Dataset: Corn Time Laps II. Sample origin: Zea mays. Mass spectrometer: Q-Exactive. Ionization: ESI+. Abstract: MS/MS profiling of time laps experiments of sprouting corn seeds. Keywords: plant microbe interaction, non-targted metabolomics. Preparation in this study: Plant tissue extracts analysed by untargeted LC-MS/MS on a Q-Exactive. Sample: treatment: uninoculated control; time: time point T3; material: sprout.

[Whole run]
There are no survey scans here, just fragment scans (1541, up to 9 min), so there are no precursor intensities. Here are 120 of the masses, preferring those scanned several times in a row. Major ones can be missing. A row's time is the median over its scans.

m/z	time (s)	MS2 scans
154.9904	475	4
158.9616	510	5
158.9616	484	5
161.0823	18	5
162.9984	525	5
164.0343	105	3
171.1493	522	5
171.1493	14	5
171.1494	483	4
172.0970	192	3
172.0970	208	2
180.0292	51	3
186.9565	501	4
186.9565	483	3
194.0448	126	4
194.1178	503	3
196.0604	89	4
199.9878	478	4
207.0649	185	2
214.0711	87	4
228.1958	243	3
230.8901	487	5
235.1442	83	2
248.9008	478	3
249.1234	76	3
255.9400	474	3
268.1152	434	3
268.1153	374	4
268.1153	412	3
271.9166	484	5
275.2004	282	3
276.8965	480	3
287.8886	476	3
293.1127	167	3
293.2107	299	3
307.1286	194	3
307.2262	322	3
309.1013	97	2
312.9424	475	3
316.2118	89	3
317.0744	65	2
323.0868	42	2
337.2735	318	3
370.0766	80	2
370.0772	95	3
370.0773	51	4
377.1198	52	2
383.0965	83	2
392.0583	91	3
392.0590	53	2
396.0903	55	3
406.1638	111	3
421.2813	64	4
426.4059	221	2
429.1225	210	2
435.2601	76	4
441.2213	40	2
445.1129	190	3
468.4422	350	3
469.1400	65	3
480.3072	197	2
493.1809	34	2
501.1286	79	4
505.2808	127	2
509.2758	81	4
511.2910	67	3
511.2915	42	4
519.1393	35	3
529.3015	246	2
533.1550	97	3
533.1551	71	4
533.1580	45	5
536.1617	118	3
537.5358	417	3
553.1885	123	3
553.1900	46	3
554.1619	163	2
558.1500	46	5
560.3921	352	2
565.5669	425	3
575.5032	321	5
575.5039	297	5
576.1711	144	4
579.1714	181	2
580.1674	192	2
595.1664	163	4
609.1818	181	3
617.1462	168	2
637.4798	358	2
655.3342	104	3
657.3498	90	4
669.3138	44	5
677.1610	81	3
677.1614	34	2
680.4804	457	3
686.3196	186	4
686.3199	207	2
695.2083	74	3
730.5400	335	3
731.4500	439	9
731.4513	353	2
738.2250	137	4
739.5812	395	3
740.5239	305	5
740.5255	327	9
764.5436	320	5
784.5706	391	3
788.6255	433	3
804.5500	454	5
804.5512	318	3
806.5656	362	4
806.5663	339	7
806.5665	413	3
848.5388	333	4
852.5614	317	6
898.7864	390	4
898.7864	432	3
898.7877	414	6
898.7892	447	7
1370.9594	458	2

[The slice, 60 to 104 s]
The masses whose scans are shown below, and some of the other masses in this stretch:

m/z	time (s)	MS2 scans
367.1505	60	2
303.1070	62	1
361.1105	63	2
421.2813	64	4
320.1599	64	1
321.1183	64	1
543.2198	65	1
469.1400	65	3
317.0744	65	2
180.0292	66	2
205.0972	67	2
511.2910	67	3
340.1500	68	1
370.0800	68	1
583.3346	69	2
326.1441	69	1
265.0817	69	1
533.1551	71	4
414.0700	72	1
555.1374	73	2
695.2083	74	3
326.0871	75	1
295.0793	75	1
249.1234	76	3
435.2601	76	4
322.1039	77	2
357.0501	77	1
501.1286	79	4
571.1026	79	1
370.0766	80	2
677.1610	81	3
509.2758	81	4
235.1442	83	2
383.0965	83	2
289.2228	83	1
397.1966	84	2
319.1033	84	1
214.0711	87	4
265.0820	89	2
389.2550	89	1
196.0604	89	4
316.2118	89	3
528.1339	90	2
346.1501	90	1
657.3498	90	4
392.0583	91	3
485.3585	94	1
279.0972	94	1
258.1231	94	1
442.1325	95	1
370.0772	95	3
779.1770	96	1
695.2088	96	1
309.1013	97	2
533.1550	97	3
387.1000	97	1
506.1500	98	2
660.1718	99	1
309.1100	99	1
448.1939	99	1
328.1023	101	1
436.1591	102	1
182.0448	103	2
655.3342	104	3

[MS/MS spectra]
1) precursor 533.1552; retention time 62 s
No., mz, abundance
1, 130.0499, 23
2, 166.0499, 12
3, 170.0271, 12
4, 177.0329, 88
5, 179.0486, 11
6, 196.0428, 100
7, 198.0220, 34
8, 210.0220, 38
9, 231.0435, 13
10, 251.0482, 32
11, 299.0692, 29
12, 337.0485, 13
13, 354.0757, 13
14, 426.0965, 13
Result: Likely formula C20H28N4O11S ([M+H]+, ion C20H29N4O11S+).
Assigned peaks: 130.0499: C5H8NO3+; 166.0499: C8H8NO3+; 170.0271: C7H8NO2S+; 196.0428: C9H10NO2S+; 198.0220: C8H8NO3S+; 210.0220: C9H8NO3S+; 299.0692: C12H15N2O5S+; 337.0485: C14H13N2O6S+ loss of C6H16N2O5; 354.0757: C14H16N3O6S+ loss of C6H13NO5; 426.0965: C17H20N3O8S+ loss of C3H9NO3

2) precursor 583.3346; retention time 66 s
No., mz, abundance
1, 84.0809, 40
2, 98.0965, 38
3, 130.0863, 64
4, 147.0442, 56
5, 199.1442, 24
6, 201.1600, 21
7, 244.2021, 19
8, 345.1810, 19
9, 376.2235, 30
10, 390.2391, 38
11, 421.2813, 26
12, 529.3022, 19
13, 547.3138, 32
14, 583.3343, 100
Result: Likely formula C28H46N4O9 ([M+H]+, ion C28H47N4O9+). Likely class: Cinnamic acids and derivatives.
Assigned peaks: 84.0809: C5H10N+; 98.0965: C6H12N+; 130.0863: C6H12NO2+; 147.0442: C9H7O2+; 199.1442: C10H19N2O2+; 201.1600: C10H21N2O2+; 244.2021: C12H26N3O2+; 345.1810: C19H25N2O4+; 376.2235: C20H30N3O4+; 390.2391: C21H32N3O4+ loss of C7H15NO5; 421.2813: C22H37N4O4+ loss of C6H10O5; 529.3022: C28H41N4O6+ loss of 3 H2O; 547.3138: C28H43N4O7+ loss of 2 H2O; 583.3343: precursor

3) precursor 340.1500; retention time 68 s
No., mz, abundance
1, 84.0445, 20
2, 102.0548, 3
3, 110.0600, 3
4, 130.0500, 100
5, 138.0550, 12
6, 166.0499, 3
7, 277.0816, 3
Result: Composition C15H22N3O6+; not identified further. Likely class: Carboxylic acids and derivatives.
Assigned peaks: 84.0445: C4H6NO+; 130.0500: C5H8NO3+; 138.0550: C7H8NO2+

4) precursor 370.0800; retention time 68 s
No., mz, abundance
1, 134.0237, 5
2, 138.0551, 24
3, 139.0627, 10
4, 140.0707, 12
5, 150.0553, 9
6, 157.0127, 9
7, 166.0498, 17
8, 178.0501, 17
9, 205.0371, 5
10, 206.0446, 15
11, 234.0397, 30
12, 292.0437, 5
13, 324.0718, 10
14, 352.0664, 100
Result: Fragments with one fitting formula: 140.0707 C7H10NO2+, 138.0551 C7H8NO2+.

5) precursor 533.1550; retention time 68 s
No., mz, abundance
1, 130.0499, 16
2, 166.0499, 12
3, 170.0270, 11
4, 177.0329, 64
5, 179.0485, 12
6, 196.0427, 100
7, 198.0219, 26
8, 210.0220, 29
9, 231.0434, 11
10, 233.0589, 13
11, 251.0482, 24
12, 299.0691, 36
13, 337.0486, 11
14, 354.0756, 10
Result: Likely formula C20H28N4O11S ([M+H]+, ion C20H29N4O11S+). Likely class: Carboxylic acids and derivatives.
Assigned peaks: 130.0499: C5H8NO3+; 166.0499: C8H8NO3+; 170.0270: C7H8NO2S+; 196.0427: C9H10NO2S+; 198.0219: C8H8NO3S+; 210.0220: C9H8NO3S+; 299.0691: C12H15N2O5S+; 337.0486: C14H13N2O6S+ loss of C6H16N2O5; 354.0756: C14H16N3O6S+ loss of C6H13NO5

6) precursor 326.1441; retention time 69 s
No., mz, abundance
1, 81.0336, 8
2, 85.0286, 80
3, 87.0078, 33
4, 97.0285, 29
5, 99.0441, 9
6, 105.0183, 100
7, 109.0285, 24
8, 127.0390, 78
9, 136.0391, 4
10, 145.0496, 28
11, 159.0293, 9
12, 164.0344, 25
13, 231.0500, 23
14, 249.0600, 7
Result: Composition C12H24NO9+; not identified further.
Assigned peaks: 81.0336: C5H5O+; 85.0286: C4H5O2+; 87.0078: C3H3O3+; 97.0285: C5H5O2+; 99.0441: C5H7O2+; 105.0183: C3H5O4+; 109.0285: C6H5O2+; 127.0390: C6H7O3+; 145.0496: C6H9O4+ loss of C6H15NO5; 159.0293: C6H7O5+; 164.0344: C8H6NO3+; 231.0500: C9H11O7+; 249.0600: C9H13O8+

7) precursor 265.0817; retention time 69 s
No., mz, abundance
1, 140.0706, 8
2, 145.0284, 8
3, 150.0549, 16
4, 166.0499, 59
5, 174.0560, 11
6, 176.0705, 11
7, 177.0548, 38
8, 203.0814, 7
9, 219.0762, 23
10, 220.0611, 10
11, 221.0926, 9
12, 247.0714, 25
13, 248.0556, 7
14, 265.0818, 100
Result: Composition C12H13N2O5+; not identified further.
Assigned peaks: 140.0706: C7H10NO2+ loss of C5H3NO3; 145.0284: C9H5O2+ loss of C3H8N2O3; 150.0549: C8H8NO2+ loss of C4H5NO3; 166.0499: C8H8NO3+ loss of C4H5NO2; 174.0560: C10H8NO2+ loss of C2H5NO3; 176.0705: C10H10NO2+ loss of C2H3NO3; 177.0548: C10H9O3+ loss of C2H4N2O2; 203.0814: C11H11N2O2+ loss of CH2O3; 219.0762: C11H11N2O3+ loss of CH2O2; 220.0611: C11H10NO4+ loss of CH3NO; 221.0926: C11H13N2O3+ loss of CO2; 247.0714: C12H11N2O4+ loss of H2O; 248.0556: C12H10NO5+ loss of NH3; 265.0818: precursor

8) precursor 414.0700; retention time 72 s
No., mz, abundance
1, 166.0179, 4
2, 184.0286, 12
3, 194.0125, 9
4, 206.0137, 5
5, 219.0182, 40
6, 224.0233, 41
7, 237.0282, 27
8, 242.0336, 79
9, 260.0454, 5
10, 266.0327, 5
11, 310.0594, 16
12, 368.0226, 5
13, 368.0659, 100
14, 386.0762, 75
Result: Formula candidates: C15H17N3O9P+, score 0.24; C19H16ClF3NO4+, score 0.23; C16H17ClN3O8+, score 0.14. Neutral losses: CO to 386.0762, CH2O2 to 368.0659.

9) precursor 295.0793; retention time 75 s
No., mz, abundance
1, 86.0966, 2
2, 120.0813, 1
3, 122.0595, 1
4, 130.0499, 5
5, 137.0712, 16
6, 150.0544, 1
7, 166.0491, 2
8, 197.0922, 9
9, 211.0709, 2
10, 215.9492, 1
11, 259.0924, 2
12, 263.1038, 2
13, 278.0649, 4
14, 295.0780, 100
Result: Fragments with one fitting formula: 137.0712 C7H9N2O+, 130.0499 C5H8NO3+, 120.0813 C8H10N+, 86.0966 C5H12N+.

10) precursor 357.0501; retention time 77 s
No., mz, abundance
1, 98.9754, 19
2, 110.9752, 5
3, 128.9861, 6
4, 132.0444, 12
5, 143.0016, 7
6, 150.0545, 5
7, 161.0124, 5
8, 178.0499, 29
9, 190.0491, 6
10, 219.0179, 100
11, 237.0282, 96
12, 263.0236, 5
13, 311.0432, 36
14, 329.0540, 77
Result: Formula candidates: C12H13N4O7S+, score 0.71. Top candidate: [M+H]+ of C12H12N4O7S. Under C12H13N4O7S+: fragment formulas: 329.0540 C11H13N4O6S+, 311.0432 C11H11N4O5S+, 263.0236 C10H7N4O3S+, 237.0282 C5H9N4O5S+, 219.0179 C5H7N4O4S+, 190.0491 C10H8NO3+, 178.0499 C9H8NO3+, 150.0545 C8H8NO2+, 132.0444 C8H6NO+, 110.9752 CH3O4S+, 98.9754 H3O4S+.

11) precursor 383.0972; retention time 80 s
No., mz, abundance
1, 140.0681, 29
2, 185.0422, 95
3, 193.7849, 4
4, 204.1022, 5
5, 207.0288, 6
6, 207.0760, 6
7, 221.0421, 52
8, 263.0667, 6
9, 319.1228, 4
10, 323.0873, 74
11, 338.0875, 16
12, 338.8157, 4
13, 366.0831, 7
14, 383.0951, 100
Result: Likely formula C15H20O10 ([M+Na]+, ion C15H20NaO10+).
Possible structures for C15H20O10 [M+Na]+ (probability): Benzoic acid + 1O, 2MeO, O-Hex, COc1cc(C(=O)OC2OC(CO)C(O)C(O)C2O)cc(OC)c1O, p=7%; Glucosyringic acid, COc1cc(C(=O)O)cc(OC)c1OC1OC(CO)C(O)C(O)C1O, p=5%; not listed, p=88%
Assigned peaks: 185.0422: C6H10NaO5+ loss of C9H10O5; 207.0288: C10H7O5+; 221.0421: C9H10NaO5+ loss of C6H10O5; 383.0951: precursor

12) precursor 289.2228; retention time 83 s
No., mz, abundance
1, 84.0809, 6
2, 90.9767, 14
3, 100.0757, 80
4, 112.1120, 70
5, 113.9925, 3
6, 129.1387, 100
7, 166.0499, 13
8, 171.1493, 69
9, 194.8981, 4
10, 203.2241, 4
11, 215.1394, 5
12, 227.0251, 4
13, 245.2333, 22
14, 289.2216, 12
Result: Likely formula C13H28N4O3 ([M+H]+, ion C13H29N4O3+).
Possible structures for C13H28N4O3 [M+H]+ (probability): NCCCNCCCCNCCCNC(=O)CC(=O)O (in silico), p=19%; not listed, p=81%
Assigned peaks: 84.0809: C5H10N+; 100.0757: C5H10NO+ loss of C8H19N3O2; 112.1120: C7H14N+ loss of C6H15N3O3; 129.1387: C7H17N2+ loss of C6H12N2O3; 171.1493: C9H19N2O+ loss of C4H10N2O2; 203.2241: C10H27N4+ loss of C3H2O3; 215.1394: C10H19N2O3+ loss of C3H10N2; 245.2333: C12H29N4O+ loss of CO2; 289.2216: precursor

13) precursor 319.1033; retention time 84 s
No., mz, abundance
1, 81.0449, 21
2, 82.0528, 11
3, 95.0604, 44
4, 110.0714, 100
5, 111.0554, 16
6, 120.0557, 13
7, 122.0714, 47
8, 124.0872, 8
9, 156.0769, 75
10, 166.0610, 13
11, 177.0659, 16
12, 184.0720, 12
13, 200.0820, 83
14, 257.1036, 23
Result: Likely formula C14H14N4O5 ([M+H]+, ion C14H15N4O5+).
Assigned peaks: 81.0449: C4H5N2+; 95.0604: C5H7N2+; 110.0714: C5H8N3+; 111.0554: C5H7N2O+; 120.0557: C6H6N3+ loss of C8H9NO5; 122.0714: C6H8N3+ loss of C8H7NO5; 124.0872: C6H10N3+ loss of C8H5NO5; 156.0769: C6H10N3O2+ loss of C8H5NO3; 166.0610: C7H8N3O2+ loss of C7H7NO3; 177.0659: C9H9N2O2+ loss of C5H6N2O3; 184.0720: C7H10N3O3+ loss of C7H5NO2; 200.0820: C11H10N3O+ loss of C3H5NO4; 257.1036: C13H13N4O2+ loss of CH2O3

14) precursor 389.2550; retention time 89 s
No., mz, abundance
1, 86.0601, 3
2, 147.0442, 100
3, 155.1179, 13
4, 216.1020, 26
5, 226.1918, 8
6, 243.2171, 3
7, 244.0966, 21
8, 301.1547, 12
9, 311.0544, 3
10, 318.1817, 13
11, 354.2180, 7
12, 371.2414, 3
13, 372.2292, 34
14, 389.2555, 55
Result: Tentative composition C21H33N4O3+.
Assigned peaks: 147.0442: C9H7O2+; 155.1179: C8H15N2O+; 216.1020: C13H14NO2+ loss of C8H19N3O; 226.1918: C12H24N3O+ loss of C9H9NO2; 244.0966: C14H14NO3+ loss of C7H19N3; 301.1547: C17H21N2O3+ loss of C4H12N2; 318.1817: C17H24N3O3+ loss of C4H9N; 354.2180: C21H28N3O2+ loss of H2O + NH3; 372.2292: C21H30N3O3+ loss of NH3; 389.2555: precursor

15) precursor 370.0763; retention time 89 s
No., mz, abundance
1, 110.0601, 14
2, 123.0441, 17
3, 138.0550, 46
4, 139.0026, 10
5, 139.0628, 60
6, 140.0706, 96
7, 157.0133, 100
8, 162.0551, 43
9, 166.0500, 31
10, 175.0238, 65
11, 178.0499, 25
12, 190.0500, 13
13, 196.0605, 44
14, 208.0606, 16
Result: Composition C15H16NO10+; not identified further. This scan alone may not settle the call.
Assigned peaks: 110.0601: C6H8NO+; 123.0441: C7H7O2+; 138.0550: C7H8NO2+; 139.0628: C7H9NO2+•; 140.0706: C7H10NO2+; 157.0133: C6H5O5+; 162.0551: C9H8NO2+; 166.0500: C8H8NO3+; 175.0238: C6H7O6+ loss of C9H9NO4; 178.0499: C9H8NO3+ loss of C6H8O7; 190.0500: C10H8NO3+ loss of C5H8O7; 196.0605: C9H10NO4+ loss of C6H6O6; 208.0606: C10H10NO4+ loss of C5H6O6

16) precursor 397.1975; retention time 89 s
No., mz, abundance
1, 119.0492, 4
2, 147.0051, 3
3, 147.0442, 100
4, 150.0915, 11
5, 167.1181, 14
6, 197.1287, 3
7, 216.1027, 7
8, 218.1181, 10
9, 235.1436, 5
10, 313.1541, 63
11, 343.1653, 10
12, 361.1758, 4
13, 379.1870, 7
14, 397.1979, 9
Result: Likely formula C19H28N2O7 ([M+H]+, ion C19H29N2O7+).
Possible structures for C19H28N2O7 [M+H]+ (probability): O=C(C=Cc1ccc(O)cc1)NCCCCNCC(=O)C(O)C(O)C(O)CO (in silico), p=22%; not listed, p=78%
Assigned peaks: 119.0492: C8H7O+; 147.0442: C9H7O2+; 150.0915: C9H12NO+; 167.1181: C9H15N2O+; 216.1027: C13H14NO2+ loss of C6H15NO5; 218.1181: C13H16NO2+ loss of C6H13NO5; 235.1436: C13H19N2O2+ loss of C6H10O5; 313.1541: C18H21N2O3+; 343.1653: C19H23N2O4+ loss of 3 H2O; 361.1758: C19H25N2O5+ loss of 2 H2O; 379.1870: C19H27N2O6+ loss of H2O; 397.1979: precursor

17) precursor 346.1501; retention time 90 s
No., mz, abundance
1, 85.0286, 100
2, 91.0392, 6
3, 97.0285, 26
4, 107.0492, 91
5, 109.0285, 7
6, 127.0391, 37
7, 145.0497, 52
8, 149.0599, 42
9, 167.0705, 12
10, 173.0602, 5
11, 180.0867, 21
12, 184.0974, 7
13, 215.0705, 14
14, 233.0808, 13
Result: Composition C15H24NO8+; not identified further.
Assigned peaks: 85.0286: C4H5O2+; 91.0392: C3H7O3+; 97.0285: C5H5O2+; 107.0492: C7H7O+; 109.0285: C6H5O2+; 127.0391: C6H7O3+; 145.0497: C6H9O4+; 149.0599: C9H9O2+ loss of C6H15NO6; 167.0705: C9H11O3+ loss of C6H13NO5; 173.0602: C11H9O2+; 180.0867: C6H14NO5+ loss of C9H10O3; 184.0974: C9H14NO3+ loss of C6H10O5; 215.0705: C13H11O3+; 233.0808: C13H13O4+

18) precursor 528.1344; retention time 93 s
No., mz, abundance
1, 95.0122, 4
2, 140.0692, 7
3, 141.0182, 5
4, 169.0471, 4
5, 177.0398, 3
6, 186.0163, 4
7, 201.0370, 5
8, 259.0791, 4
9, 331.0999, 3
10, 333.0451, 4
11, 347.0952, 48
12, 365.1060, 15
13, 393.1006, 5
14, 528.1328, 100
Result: Likely formula C20H27NO14 ([M+Na]+, ion C20H27NNaO14+). Likely class: Benzoxazines.
Possible structures for C20H27NO14 [M+Na]+ (probability): DIBOA + O-Hex-Hex, O=C1C(OC2OC(CO)C(OC3OC(CO)C(O)C(O)C3O)C(O)C2O)Oc2ccccc2N1O, p=20%; O=C1C(OC2OC(COC3OC(CO)C(O)C(O)C3O)C(O)C(O)C2O)Oc2ccccc2N1O (in silico), p=8%; not listed, p=72%
Assigned peaks: 95.0122: C5H3O2+; 140.0692: C5H11NNaO2+; 141.0182: C6H5O4+; 169.0471: C6H10NaO4+; 177.0398: C6H9O6+; 186.0163: C8H5NNaO3+; 201.0370: C6H10NaO6+; 259.0791: C9H16NaO7+; 331.0999: C12H20NaO9+ loss of C8H7NO5; 333.0451: C12H13O11+ loss of C8H14NNaO3; 347.0952: C12H20NaO10+ loss of C8H7NO4; 365.1060: C12H22NaO11+ loss of C8H5NO3; 393.1006: C13H22NaO12+ loss of C7H5NO2; 528.1328: precursor

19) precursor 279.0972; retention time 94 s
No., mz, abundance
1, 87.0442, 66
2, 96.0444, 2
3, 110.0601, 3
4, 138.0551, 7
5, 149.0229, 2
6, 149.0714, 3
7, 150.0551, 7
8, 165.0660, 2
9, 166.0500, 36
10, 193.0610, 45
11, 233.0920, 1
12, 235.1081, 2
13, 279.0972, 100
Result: C13H15N2O5+ fits the precursor's mass; [M+H]+ of C13H14N2O5. Structure not assigned.
Assigned peaks: 87.0442: C4H7O2+ loss of C9H8N2O3; 110.0601: C6H8NO+ loss of C7H7NO4; 138.0551: C7H8NO2+ loss of C6H7NO3; 149.0714: C8H9N2O+ loss of C5H6O4; 150.0551: C8H8NO2+ loss of C5H7NO3; 166.0500: C8H8NO3+ loss of C5H7NO2; 193.0610: C9H9N2O3+ loss of C4H6O2; 279.0972: precursor

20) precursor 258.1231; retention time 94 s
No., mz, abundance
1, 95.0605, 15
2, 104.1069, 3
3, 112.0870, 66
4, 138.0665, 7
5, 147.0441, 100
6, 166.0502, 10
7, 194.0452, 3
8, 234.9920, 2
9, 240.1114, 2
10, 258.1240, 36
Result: Likely formula C14H15N3O2 ([M+H]+, ion C14H16N3O2+).
Assigned peaks: 95.0605: C5H7N2+ loss of C9H9NO2; 112.0870: C5H10N3+ loss of C9H6O2; 138.0665: C6H8N3O+ loss of C8H8O; 147.0441: C9H7O2+ loss of C5H9N3; 258.1240: precursor

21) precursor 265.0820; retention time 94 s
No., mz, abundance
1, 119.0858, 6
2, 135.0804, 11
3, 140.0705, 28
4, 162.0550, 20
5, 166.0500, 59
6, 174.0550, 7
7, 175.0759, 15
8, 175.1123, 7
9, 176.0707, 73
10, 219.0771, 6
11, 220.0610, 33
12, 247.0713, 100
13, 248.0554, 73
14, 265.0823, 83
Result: Composition C12H13N2O5+; not identified further.
Assigned peaks: 119.0858: C9H11+ loss of C3H2N2O5; 135.0804: C9H11O+ loss of C3H2N2O4; 140.0705: C7H10NO2+ loss of C5H3NO3; 162.0550: C9H8NO2+ loss of C3H5NO3; 166.0500: C8H8NO3+ loss of C4H5NO2; 174.0550: C10H8NO2+ loss of C2H5NO3; 175.0759: C11H11O2+ loss of CH2N2O3; 176.0707: C10H10NO2+ loss of C2H3NO3; 219.0771: C11H11N2O3+ loss of CH2O2; 220.0610: C11H10NO4+ loss of CH3NO; 247.0713: C12H11N2O4+ loss of H2O; 248.0554: C12H10NO5+ loss of NH3; 265.0823: precursor

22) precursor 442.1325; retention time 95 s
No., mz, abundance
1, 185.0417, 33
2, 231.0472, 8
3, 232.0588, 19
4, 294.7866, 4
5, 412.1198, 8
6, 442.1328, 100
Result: Formula candidates: C17H25NNaO11+, score 0.37.

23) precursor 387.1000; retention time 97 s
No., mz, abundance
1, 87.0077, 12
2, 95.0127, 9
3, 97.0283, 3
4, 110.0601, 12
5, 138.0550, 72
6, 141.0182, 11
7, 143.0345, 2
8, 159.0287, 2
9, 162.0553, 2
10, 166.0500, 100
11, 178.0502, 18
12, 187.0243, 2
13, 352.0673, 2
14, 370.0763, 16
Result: Formula candidates: C19H19N2O5S+, score 0.49; C13H20N2NaO10+, score 0.16. Fragments with one fitting formula: 138.0550 C7H8NO2+, 95.0127 C5H3O2+, 87.0077 C3H3O3+.

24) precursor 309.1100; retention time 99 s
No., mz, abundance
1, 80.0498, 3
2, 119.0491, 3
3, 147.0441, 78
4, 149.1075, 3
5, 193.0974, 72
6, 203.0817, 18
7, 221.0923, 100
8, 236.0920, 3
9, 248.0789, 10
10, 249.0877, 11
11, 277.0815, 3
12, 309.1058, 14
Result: Likely calcium adduct ion: CaC11H22N2O4Na+.

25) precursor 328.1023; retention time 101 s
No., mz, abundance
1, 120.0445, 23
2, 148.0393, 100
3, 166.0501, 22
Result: Likely formula C14H17NO8 ([M+H]+, ion C14H18NO8+).
Possible structures for C14H17NO8 [M+H]+ (probability): HBOA + O-Hex, O=C1Nc2ccccc2OC1OC1OC(CO)C(O)C(O)C1O, p=37%; O=C1Oc2ccccc2NC1OC1OC(CO)C(O)C(O)C1O, p=11%; not listed, p=52%
Assigned peaks: 120.0445: C7H6NO+; 148.0393: C8H6NO2+ loss of C6H12O6; 166.0501: C8H8NO3+ loss of C6H10O5

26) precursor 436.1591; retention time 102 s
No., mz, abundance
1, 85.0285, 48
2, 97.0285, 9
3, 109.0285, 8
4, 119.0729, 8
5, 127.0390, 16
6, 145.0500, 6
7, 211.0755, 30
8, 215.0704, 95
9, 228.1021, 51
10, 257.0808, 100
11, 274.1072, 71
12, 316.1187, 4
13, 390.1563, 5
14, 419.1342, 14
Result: Likely formula C21H25NO9 ([M+H]+, ion C21H26NO9+).
Possible structures for C21H25NO9 [M+H]+ (probability): NC(Cc1ccc(Oc2ccc(OC3OC(CO)C(O)C(O)C3O)cc2)cc1)C(=O)O (in silico), p=15%; not listed, p=85%
Assigned peaks: 85.0285: C4H5O2+; 97.0285: C5H5O2+; 109.0285: C6H5O2+; 127.0390: C6H7O3+; 145.0500: C6H9O4+; 211.0755: C14H11O2+; 215.0704: C13H11O3+; 228.1021: C14H14NO2+; 257.0808: C15H13O4+ loss of C6H13NO5; 274.1072: C15H16NO4+ loss of C6H10O5; 316.1187: C17H18NO5+ loss of C4H8O4; 390.1563: C20H24NO7+ loss of CH2O2; 419.1342: C21H23O9+ loss of NH3

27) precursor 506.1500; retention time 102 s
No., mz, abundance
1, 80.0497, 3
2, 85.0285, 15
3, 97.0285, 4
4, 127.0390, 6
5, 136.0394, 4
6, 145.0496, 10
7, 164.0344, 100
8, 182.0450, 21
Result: Composition C20H28NO14+; not identified further. Likely class: Benzoxazines.
Assigned peaks: 85.0285: C4H5O2+; 127.0390: C6H7O3+; 145.0496: C6H9O4+; 164.0344: C8H6NO3+; 182.0450: C8H8NO4+

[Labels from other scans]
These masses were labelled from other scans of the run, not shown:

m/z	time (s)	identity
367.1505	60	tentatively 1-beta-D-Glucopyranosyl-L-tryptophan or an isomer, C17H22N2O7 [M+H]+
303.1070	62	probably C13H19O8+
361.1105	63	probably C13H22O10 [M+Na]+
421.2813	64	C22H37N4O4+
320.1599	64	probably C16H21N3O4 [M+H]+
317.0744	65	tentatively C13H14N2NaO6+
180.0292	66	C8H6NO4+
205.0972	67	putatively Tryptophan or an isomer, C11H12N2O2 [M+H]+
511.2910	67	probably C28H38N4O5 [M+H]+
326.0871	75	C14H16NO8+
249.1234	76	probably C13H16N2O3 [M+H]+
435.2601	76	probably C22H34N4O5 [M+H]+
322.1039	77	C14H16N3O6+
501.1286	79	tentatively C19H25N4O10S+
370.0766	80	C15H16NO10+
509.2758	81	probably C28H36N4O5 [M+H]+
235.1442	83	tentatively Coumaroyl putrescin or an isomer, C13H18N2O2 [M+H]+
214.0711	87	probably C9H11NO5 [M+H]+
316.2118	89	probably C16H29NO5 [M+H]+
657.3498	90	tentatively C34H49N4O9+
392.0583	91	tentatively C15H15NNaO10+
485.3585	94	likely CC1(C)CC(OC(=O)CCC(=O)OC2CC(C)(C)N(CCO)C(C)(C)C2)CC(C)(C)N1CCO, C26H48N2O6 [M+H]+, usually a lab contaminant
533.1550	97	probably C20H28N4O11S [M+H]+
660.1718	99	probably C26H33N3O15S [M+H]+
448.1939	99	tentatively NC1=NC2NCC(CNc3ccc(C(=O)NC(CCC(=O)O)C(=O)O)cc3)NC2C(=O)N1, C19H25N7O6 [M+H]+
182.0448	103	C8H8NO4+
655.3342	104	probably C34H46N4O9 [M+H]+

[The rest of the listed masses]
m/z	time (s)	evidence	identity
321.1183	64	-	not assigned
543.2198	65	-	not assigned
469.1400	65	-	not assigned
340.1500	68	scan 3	C15H22N3O6+
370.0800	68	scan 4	not assigned
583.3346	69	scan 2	probably C28H46N4O9 [M+H]+
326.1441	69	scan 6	C12H24NO9+
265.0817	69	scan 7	C12H13N2O5+
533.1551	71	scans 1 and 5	probably C20H28N4O11S [M+H]+
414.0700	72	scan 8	not assigned
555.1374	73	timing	probably [M+Na]+ of the molecule that gives 533.1551 (C20H28N4O11S)
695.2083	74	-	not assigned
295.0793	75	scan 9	not assigned
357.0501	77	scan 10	not assigned
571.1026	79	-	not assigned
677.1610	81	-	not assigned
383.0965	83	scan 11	probably C15H20O10 [M+Na]+
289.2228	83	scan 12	probably C13H28N4O3 [M+H]+
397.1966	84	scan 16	probably C19H28N2O7 [M+H]+
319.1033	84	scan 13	probably C14H14N4O5 [M+H]+
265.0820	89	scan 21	C12H13N2O5+
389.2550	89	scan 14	tentatively C21H33N4O3+
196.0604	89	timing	probably [M+H-H2O]+ of the molecule that gives 214.0711 (C9H11NO5)
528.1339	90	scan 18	probably C20H27NO14 [M+Na]+
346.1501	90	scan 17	C15H24NO8+
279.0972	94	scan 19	probably C13H14N2O5 [M+H]+
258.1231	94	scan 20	probably C14H15N3O2 [M+H]+
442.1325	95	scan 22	not assigned
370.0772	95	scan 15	probably C15H16NO10+
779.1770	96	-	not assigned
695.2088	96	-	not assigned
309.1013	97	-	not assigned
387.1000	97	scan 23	not assigned
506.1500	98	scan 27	C20H28NO14+
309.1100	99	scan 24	probably a calcium adduct ion
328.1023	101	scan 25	probably C14H17NO8 [M+H]+
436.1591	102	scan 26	probably C21H25NO9 [M+H]+

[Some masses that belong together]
- At 71 s, 2 masses probably come from one molecule, C20H28N4O11S: 533.1551 [M+H]+ and 555.1374 [M+Na]+.
- At 87 s, 2 masses probably come from one molecule, C9H11NO5: 214.0711 [M+H]+ and 196.0604 [M+H-H2O]+.